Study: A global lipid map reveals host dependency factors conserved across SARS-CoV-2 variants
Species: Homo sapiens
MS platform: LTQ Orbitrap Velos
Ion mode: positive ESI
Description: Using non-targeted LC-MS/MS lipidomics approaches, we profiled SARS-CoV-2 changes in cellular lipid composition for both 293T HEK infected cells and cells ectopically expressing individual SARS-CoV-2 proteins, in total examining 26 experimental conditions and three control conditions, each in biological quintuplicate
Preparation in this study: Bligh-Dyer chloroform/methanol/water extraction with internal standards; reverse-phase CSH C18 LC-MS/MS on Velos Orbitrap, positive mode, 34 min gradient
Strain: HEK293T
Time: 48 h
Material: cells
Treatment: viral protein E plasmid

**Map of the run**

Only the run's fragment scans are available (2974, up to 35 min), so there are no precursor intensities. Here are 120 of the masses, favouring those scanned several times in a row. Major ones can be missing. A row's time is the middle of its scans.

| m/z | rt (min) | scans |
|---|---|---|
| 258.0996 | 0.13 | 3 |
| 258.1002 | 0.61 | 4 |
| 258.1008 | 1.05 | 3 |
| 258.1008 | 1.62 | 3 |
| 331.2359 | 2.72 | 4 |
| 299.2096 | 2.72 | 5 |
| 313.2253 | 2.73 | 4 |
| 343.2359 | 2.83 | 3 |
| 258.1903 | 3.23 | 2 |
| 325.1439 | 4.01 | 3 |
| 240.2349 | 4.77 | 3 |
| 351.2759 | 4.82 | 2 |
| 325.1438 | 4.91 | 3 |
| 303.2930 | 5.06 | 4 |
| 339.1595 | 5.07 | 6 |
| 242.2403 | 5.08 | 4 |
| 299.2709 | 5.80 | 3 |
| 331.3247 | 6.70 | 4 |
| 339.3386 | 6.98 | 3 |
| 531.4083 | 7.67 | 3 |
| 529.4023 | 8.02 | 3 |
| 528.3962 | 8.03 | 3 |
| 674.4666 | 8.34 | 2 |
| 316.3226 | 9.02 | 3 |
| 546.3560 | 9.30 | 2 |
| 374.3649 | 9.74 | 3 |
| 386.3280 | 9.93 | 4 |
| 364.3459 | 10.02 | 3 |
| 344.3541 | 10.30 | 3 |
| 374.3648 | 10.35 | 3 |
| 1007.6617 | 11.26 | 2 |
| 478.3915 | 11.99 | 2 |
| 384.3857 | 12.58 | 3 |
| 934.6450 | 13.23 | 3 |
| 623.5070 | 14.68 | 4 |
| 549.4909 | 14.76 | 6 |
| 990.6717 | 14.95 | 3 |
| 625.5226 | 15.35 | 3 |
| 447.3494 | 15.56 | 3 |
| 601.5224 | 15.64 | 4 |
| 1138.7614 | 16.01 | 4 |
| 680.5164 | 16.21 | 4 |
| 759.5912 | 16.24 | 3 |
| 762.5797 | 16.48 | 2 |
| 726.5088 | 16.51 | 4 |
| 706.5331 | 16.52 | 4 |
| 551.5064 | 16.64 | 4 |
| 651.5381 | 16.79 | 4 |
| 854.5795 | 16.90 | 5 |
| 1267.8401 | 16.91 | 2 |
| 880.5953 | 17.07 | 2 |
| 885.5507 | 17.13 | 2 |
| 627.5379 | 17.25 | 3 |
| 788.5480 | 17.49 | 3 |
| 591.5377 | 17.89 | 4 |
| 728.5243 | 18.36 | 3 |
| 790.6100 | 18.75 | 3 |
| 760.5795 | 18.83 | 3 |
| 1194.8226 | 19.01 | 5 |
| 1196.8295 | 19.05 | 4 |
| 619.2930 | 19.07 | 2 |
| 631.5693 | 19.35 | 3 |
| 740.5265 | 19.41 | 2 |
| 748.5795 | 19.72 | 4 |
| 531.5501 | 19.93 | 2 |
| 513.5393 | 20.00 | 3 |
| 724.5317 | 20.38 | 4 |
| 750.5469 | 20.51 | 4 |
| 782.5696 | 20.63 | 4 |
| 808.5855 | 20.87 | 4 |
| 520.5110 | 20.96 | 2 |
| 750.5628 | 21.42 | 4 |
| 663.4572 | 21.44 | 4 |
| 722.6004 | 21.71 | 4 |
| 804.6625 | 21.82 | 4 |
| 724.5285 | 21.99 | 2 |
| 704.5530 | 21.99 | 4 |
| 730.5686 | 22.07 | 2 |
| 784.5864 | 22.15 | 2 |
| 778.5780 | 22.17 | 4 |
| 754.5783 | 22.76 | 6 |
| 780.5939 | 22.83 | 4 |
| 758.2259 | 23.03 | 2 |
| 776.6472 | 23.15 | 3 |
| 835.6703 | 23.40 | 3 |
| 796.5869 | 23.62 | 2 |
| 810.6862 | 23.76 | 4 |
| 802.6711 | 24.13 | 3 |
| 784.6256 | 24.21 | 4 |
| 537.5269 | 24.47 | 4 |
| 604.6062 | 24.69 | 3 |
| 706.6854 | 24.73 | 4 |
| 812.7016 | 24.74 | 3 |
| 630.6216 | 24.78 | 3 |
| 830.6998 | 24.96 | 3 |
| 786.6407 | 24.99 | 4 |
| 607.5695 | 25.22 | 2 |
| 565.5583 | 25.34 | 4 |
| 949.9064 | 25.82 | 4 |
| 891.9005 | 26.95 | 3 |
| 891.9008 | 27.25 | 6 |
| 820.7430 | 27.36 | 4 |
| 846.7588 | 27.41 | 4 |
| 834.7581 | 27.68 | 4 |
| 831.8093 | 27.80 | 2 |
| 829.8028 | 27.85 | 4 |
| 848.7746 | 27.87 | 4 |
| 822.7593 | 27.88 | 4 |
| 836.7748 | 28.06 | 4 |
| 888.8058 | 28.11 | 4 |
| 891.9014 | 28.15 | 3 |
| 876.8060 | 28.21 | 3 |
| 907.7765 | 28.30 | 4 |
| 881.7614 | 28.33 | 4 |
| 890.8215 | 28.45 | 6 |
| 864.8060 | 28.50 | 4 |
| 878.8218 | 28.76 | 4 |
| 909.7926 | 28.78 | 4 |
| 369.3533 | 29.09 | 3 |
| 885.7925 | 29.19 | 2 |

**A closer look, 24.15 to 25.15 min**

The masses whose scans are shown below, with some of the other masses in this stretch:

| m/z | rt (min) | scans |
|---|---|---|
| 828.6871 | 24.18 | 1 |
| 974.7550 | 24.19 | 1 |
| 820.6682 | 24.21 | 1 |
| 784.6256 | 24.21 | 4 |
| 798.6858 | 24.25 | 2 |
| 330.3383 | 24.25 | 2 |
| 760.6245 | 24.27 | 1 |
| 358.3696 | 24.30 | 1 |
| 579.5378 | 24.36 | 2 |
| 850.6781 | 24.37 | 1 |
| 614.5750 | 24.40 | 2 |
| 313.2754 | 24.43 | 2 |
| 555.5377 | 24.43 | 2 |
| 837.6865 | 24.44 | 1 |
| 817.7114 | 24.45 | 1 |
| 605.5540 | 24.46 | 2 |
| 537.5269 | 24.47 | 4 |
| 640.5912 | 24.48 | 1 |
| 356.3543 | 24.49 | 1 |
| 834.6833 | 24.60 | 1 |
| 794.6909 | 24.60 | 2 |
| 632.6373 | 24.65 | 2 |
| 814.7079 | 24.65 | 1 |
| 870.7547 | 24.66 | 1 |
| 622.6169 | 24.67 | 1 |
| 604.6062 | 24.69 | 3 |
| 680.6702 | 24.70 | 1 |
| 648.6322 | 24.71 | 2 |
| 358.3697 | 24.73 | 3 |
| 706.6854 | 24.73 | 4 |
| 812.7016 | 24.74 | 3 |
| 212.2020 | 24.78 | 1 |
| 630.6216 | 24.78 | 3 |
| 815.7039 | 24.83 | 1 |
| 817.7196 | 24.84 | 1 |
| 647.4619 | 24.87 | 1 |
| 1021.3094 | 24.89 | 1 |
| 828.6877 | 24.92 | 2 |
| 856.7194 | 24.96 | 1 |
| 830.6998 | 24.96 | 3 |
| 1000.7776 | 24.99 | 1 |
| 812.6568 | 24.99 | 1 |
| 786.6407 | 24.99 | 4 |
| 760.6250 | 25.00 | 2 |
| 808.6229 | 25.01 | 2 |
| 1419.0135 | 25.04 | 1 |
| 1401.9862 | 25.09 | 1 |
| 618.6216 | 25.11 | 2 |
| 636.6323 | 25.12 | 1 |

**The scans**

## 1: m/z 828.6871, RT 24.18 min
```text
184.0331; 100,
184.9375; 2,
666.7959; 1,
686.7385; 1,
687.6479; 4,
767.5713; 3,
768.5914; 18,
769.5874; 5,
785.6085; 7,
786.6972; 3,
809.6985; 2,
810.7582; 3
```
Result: Tentatively the lipid PC O-40:2 (C48H94NO7P, [M+H]+). This scan alone may not settle the call. (p = 0.68)

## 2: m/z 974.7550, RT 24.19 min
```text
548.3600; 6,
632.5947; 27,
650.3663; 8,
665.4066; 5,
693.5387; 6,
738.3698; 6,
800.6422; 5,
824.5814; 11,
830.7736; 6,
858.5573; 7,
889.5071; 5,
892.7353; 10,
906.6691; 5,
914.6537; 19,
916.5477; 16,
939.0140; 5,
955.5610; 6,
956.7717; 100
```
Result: Ion formula probably C54H104NO13+. This scan alone may not settle the call. Much of the strong signal is not assigned to this ion.

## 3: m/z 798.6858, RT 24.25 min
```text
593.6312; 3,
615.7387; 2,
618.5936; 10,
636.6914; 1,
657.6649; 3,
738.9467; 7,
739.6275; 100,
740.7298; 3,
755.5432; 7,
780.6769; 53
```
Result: Ion formula probably C47H92NO8+. This scan alone may not settle the call.

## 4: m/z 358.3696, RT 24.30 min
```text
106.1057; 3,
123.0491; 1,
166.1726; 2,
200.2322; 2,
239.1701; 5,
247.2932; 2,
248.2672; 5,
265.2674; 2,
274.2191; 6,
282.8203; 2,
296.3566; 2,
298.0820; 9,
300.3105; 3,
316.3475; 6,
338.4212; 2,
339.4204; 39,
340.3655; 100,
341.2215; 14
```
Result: Ion formula probably C22H48NO2+.

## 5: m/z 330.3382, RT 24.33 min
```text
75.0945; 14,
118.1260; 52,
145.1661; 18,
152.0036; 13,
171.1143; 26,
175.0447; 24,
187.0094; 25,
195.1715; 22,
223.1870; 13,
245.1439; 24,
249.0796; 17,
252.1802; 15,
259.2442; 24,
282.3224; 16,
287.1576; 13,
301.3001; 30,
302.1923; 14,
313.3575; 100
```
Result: Ion formula probably C20H44NO2+. Much of the strong signal is not assigned to this ion.

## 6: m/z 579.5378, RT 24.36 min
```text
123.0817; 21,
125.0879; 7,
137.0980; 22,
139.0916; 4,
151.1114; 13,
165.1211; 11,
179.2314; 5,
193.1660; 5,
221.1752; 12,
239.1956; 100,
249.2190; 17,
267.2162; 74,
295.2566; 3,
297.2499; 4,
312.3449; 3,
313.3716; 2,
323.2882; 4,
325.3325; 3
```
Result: Ion formula C37H71O4+; adduct and structure open. This scan alone may not settle the call. Much of the strong signal is not assigned to this ion.

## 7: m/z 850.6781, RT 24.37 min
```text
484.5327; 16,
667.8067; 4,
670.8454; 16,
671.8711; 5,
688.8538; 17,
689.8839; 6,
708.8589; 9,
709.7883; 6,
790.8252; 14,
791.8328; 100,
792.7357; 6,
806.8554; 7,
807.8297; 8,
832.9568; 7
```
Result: Ion formula probably C48H93NNaO9+. This ion alone may not settle the call.

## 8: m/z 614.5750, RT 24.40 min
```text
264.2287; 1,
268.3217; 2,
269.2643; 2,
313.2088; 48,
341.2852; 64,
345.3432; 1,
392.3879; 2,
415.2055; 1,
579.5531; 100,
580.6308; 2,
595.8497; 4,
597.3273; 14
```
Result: Ion formula probably C37H76NO5+. Much of the strong signal is not assigned to this ion.

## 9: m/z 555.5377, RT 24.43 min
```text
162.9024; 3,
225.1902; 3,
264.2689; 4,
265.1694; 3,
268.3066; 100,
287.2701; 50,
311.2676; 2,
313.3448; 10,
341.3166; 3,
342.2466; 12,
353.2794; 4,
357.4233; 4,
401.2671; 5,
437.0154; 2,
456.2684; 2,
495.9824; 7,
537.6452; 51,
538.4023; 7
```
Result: Ion formula probably C35H71O4+. This ion alone may not settle the call. Much of the strong signal is not assigned to this ion.

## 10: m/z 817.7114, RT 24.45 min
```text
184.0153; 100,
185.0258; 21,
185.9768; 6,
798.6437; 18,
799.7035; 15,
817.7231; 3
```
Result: Ion formula probably C47H96N2O6P+. What was isolated is the M+2 isotope of that ion.

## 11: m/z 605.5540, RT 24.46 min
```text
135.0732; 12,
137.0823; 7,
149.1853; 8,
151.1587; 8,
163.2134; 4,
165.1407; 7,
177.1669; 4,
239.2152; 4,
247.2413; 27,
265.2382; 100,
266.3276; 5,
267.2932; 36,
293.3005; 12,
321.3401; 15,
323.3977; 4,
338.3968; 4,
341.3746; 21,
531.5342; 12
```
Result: Ion formula C39H73O4+; adduct and structure open. This scan alone may not settle the call. Much of the strong signal is not assigned to this ion.

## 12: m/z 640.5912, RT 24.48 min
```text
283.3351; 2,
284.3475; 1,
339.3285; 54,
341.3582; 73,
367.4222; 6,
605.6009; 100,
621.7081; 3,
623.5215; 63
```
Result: Ion formula probably C39H78NO5+. This scan alone may not settle the call. Much of the strong signal is not assigned to this ion.

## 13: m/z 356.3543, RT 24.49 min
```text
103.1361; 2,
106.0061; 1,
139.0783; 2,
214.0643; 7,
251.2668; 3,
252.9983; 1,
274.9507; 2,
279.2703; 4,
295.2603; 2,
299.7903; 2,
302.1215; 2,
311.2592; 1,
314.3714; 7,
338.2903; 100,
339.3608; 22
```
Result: Ion formula probably C22H46NO2+. Much of the strong signal is not assigned to this ion.

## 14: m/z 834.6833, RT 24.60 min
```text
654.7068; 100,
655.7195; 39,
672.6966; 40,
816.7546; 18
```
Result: Ion formula probably C48H93NNaO8+. This ion alone may not settle the call. (p = 0.75)

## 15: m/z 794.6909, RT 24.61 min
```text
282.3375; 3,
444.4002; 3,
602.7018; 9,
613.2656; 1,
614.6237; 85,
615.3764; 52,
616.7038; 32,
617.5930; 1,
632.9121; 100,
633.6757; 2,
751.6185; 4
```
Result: Ion formula probably C48H92NO7+. Much of the strong signal is not assigned to this ion.

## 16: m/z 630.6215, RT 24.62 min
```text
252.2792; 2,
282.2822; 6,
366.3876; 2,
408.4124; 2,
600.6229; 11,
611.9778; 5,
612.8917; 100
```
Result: Ion formula C42H80NO2+; adduct and structure open. This scan alone may not settle the call. Much of the strong signal is not assigned to this ion.

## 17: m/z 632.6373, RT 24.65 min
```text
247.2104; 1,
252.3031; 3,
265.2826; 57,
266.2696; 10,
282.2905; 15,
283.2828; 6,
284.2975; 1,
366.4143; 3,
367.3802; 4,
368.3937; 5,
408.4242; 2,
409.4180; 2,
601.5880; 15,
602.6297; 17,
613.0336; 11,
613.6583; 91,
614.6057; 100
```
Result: Ion formula C42H82NO2+; adduct and structure open. This scan alone may not settle the call. Much of the strong signal is not assigned to this ion.

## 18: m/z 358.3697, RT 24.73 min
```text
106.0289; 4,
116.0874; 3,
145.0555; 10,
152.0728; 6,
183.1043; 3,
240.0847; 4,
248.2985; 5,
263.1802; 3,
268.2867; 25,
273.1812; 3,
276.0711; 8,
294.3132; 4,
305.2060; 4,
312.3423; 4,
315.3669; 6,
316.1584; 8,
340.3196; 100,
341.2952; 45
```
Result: Ion formula probably C22H48NO2+.

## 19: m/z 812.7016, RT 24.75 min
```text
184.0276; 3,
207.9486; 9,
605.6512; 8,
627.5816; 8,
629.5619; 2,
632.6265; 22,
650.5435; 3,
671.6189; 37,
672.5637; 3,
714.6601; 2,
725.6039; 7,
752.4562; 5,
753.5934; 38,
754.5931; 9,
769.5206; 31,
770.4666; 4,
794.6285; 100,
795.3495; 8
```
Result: Ion formula probably C48H94NO8+. Much of the strong signal is not assigned to this ion.

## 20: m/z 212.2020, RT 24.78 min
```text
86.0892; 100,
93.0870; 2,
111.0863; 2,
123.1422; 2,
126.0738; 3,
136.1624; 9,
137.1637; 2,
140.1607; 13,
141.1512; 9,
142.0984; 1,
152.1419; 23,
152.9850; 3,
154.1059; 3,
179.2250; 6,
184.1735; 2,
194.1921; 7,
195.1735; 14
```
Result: Ion formula probably C13H26NO+. Much of the strong signal is not assigned to this ion.

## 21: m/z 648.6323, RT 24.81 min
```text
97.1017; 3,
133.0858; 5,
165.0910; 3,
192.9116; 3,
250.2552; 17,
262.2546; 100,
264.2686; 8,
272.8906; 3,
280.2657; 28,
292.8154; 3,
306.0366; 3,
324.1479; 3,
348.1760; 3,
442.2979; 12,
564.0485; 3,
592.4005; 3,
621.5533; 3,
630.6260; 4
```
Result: Ion C42H82NO3+, likely [M+H]+ of C42H81NO3; structure open. This scan alone may not settle the call. (p = 0.93).
Peak assignments:
- 280.2657 = C18H34NO+
- 262.2546 = C18H32N+
- 250.2552 = C17H32N+

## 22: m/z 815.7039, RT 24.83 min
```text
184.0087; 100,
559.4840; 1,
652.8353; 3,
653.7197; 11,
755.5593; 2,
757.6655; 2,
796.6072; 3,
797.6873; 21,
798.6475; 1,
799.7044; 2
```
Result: Ion formula probably C47H96N2O6P+. This scan alone may not settle the call.

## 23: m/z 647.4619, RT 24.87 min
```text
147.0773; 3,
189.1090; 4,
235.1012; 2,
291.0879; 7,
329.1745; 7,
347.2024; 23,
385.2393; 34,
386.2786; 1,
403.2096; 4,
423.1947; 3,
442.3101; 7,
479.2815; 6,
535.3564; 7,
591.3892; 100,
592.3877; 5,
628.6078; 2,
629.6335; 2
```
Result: Ion formula C42H64O3P+; adduct and structure open. This scan alone may not settle the call. Much of the strong signal is not assigned to this ion.

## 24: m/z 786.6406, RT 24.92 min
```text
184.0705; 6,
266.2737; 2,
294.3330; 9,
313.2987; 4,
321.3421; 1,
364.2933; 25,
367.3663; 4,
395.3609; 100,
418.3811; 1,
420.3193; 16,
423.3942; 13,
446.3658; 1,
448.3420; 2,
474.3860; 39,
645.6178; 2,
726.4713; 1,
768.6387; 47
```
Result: Ion formula probably C45H89NO7P+. Much of the strong signal is not assigned to this ion.

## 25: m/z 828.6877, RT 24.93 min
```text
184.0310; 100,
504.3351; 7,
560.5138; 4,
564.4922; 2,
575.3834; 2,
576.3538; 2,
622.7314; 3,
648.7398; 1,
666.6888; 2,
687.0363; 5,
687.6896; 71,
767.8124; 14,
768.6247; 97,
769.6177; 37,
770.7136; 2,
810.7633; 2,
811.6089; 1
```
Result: Ion formula probably C48H95NO7P+. This scan alone may not settle the call.

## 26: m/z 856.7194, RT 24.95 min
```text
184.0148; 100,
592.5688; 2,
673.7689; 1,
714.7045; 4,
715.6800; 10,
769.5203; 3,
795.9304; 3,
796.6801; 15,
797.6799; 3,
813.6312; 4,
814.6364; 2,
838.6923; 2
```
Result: Ion formula probably C50H99NO7P+. This scan alone may not settle the call. (p = 0.72)

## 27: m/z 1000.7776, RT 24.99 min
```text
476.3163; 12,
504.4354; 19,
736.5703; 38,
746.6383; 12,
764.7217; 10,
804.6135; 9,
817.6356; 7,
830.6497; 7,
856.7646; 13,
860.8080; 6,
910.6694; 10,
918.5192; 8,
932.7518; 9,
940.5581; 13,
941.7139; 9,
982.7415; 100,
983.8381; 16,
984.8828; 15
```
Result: Tentatively the lipid PC 52:7 (C60H107NO8P, [M]+). This scan alone may not settle the call. (p = 0.54).
Peak assignments:
- 982.7415 = C60H103O8P+•
- 932.7518 = C56H103NO7P+ loss of C4H4O
- 830.6497 = C50H89NO6P+
- 736.5703 = C43H79NO6P+
- 476.3163 = C24H47NO6P+

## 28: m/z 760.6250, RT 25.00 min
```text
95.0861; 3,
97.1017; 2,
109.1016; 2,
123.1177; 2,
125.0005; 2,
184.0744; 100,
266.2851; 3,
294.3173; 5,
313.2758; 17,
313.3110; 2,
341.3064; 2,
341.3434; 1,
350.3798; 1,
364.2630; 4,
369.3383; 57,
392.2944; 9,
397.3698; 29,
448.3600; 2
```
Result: Lipid: PC O-35:1 (C43H86NO7P, [M+H]+). Only the total of carbons and double bonds is known.
Peak assignments:
- 397.3698 = C25H49O3+
- 392.2944 = C20H43NO4P+
- 369.3383 = C23H45O3+
- 364.2630 = C18H39NO4P+
- 313.2758 = C19H37O3+
- 294.3173 = C20H40N+
- 184.0744 = C5H15NO4P+

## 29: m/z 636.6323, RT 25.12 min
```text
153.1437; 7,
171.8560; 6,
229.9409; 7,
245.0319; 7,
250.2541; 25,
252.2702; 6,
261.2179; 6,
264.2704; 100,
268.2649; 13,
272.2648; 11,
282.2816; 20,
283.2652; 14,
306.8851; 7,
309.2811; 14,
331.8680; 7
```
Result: ceramide; Cer 18:1;O2/23:0; C41H81NO3; [M+H]+.
Peak assignments:
- 309.2811 = C20H37O2+
- 283.2652 = C18H35O2+
- 282.2816 = C18H36NO+
- 268.2649 = C17H34NO+
- 264.2704 = C18H34N+
- 252.2702 = C17H34N+
- 250.2541 = C17H32N+

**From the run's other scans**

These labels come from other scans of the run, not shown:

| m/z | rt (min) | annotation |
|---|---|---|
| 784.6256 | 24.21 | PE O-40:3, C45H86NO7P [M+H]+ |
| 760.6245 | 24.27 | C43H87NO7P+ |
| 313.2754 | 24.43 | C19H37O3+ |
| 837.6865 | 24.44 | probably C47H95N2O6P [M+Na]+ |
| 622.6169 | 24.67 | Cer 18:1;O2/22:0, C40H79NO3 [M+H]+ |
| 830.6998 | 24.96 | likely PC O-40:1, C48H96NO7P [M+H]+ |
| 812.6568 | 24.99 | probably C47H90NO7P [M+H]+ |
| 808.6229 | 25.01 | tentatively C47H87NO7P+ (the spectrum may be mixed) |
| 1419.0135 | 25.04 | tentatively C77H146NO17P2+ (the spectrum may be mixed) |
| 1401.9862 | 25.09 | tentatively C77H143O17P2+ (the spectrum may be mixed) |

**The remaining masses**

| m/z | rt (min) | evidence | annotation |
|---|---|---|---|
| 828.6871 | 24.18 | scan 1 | tentatively PC O-40:2, C48H94NO7P [M+H]+ |
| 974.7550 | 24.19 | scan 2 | tentatively C54H104NO13+ (the spectrum may be mixed) |
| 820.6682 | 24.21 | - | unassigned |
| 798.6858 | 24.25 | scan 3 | tentatively C47H92NO8+ |
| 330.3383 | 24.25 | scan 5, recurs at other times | tentatively C20H44NO2+ (the spectrum may be mixed) (perhaps background, or a peak's tail) |
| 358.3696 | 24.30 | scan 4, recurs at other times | tentatively C22H48NO2+ (perhaps background, or a peak's tail) |
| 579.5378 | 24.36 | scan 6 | probably C37H71O4+ (the spectrum may be mixed) |
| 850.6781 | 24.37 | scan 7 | tentatively C48H93NNaO9+ |
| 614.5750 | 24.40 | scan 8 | tentatively C37H76NO5+ (the spectrum may be mixed) |
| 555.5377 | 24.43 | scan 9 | tentatively C35H71O4+ (the spectrum may be mixed) |
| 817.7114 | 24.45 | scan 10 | perhaps an isotope peak of C47H96N2O6P+ |
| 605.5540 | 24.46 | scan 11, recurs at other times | probably C39H73O4+ (the spectrum may be mixed) (perhaps background, or a peak's tail) |
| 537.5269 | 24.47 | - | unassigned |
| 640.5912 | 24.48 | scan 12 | tentatively C39H78NO5+ (the spectrum may be mixed) |
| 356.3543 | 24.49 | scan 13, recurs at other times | tentatively C22H46NO2+ (the spectrum may be mixed) (perhaps background, or a peak's tail) |
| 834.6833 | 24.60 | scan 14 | tentatively C48H93NNaO8+ |
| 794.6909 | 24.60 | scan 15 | tentatively C48H92NO7+ (the spectrum may be mixed) |
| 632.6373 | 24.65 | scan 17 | probably C42H82NO2+ (the spectrum may be mixed) |
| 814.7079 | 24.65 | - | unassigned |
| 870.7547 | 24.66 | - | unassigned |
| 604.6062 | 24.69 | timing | probably [M+H-H2O]+ of the molecule that gives 622.6169 (Cer 18:1;O2/22:0) |
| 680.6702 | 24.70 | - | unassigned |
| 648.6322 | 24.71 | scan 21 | probably C42H81NO3 [M+H]+ |
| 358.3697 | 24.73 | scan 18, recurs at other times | tentatively C22H48NO2+ (perhaps background, or a peak's tail) |
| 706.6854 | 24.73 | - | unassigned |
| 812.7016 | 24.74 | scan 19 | tentatively C48H94NO8+ (the spectrum may be mixed) |
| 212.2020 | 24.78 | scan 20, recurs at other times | tentatively C13H26NO+ (the spectrum may be mixed) (perhaps background, or a peak's tail) |
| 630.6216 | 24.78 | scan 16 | probably C42H80NO2+ (the spectrum may be mixed) |
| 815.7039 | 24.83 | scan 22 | tentatively C47H96N2O6P+ |
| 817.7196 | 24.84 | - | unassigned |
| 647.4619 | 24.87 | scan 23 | probably C42H64O3P+ (the spectrum may be mixed) |
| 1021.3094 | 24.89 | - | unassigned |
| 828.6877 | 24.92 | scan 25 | tentatively C48H95NO7P+ |
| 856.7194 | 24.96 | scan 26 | tentatively C50H99NO7P+ |
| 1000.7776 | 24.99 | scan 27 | tentatively PC 52:7, C60H107NO8P [M]+ |
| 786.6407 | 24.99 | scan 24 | tentatively C45H89NO7P+ (the spectrum may be mixed) |
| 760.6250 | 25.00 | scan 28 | PC O-35:1, C43H86NO7P [M+H]+ |
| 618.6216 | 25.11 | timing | probably [M+H-H2O]+ of the molecule that gives 636.6323 (Cer 18:1;O2/23:0) |
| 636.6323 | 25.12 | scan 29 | Cer 18:1;O2/23:0, C41H81NO3 [M+H]+ |

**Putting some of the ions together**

- At 24.67 min, 2 masses probably come from one molecule, Cer 18:1;O2/22:0 (C40H79NO3): 622.6169 [M+H]+ and 604.6062 [M+H-H2O]+.
- At 25.12 min, 2 masses probably come from one molecule, Cer 18:1;O2/23:0 (C41H81NO3): 636.6323 [M+H]+ and 618.6216 [M+H-H2O]+.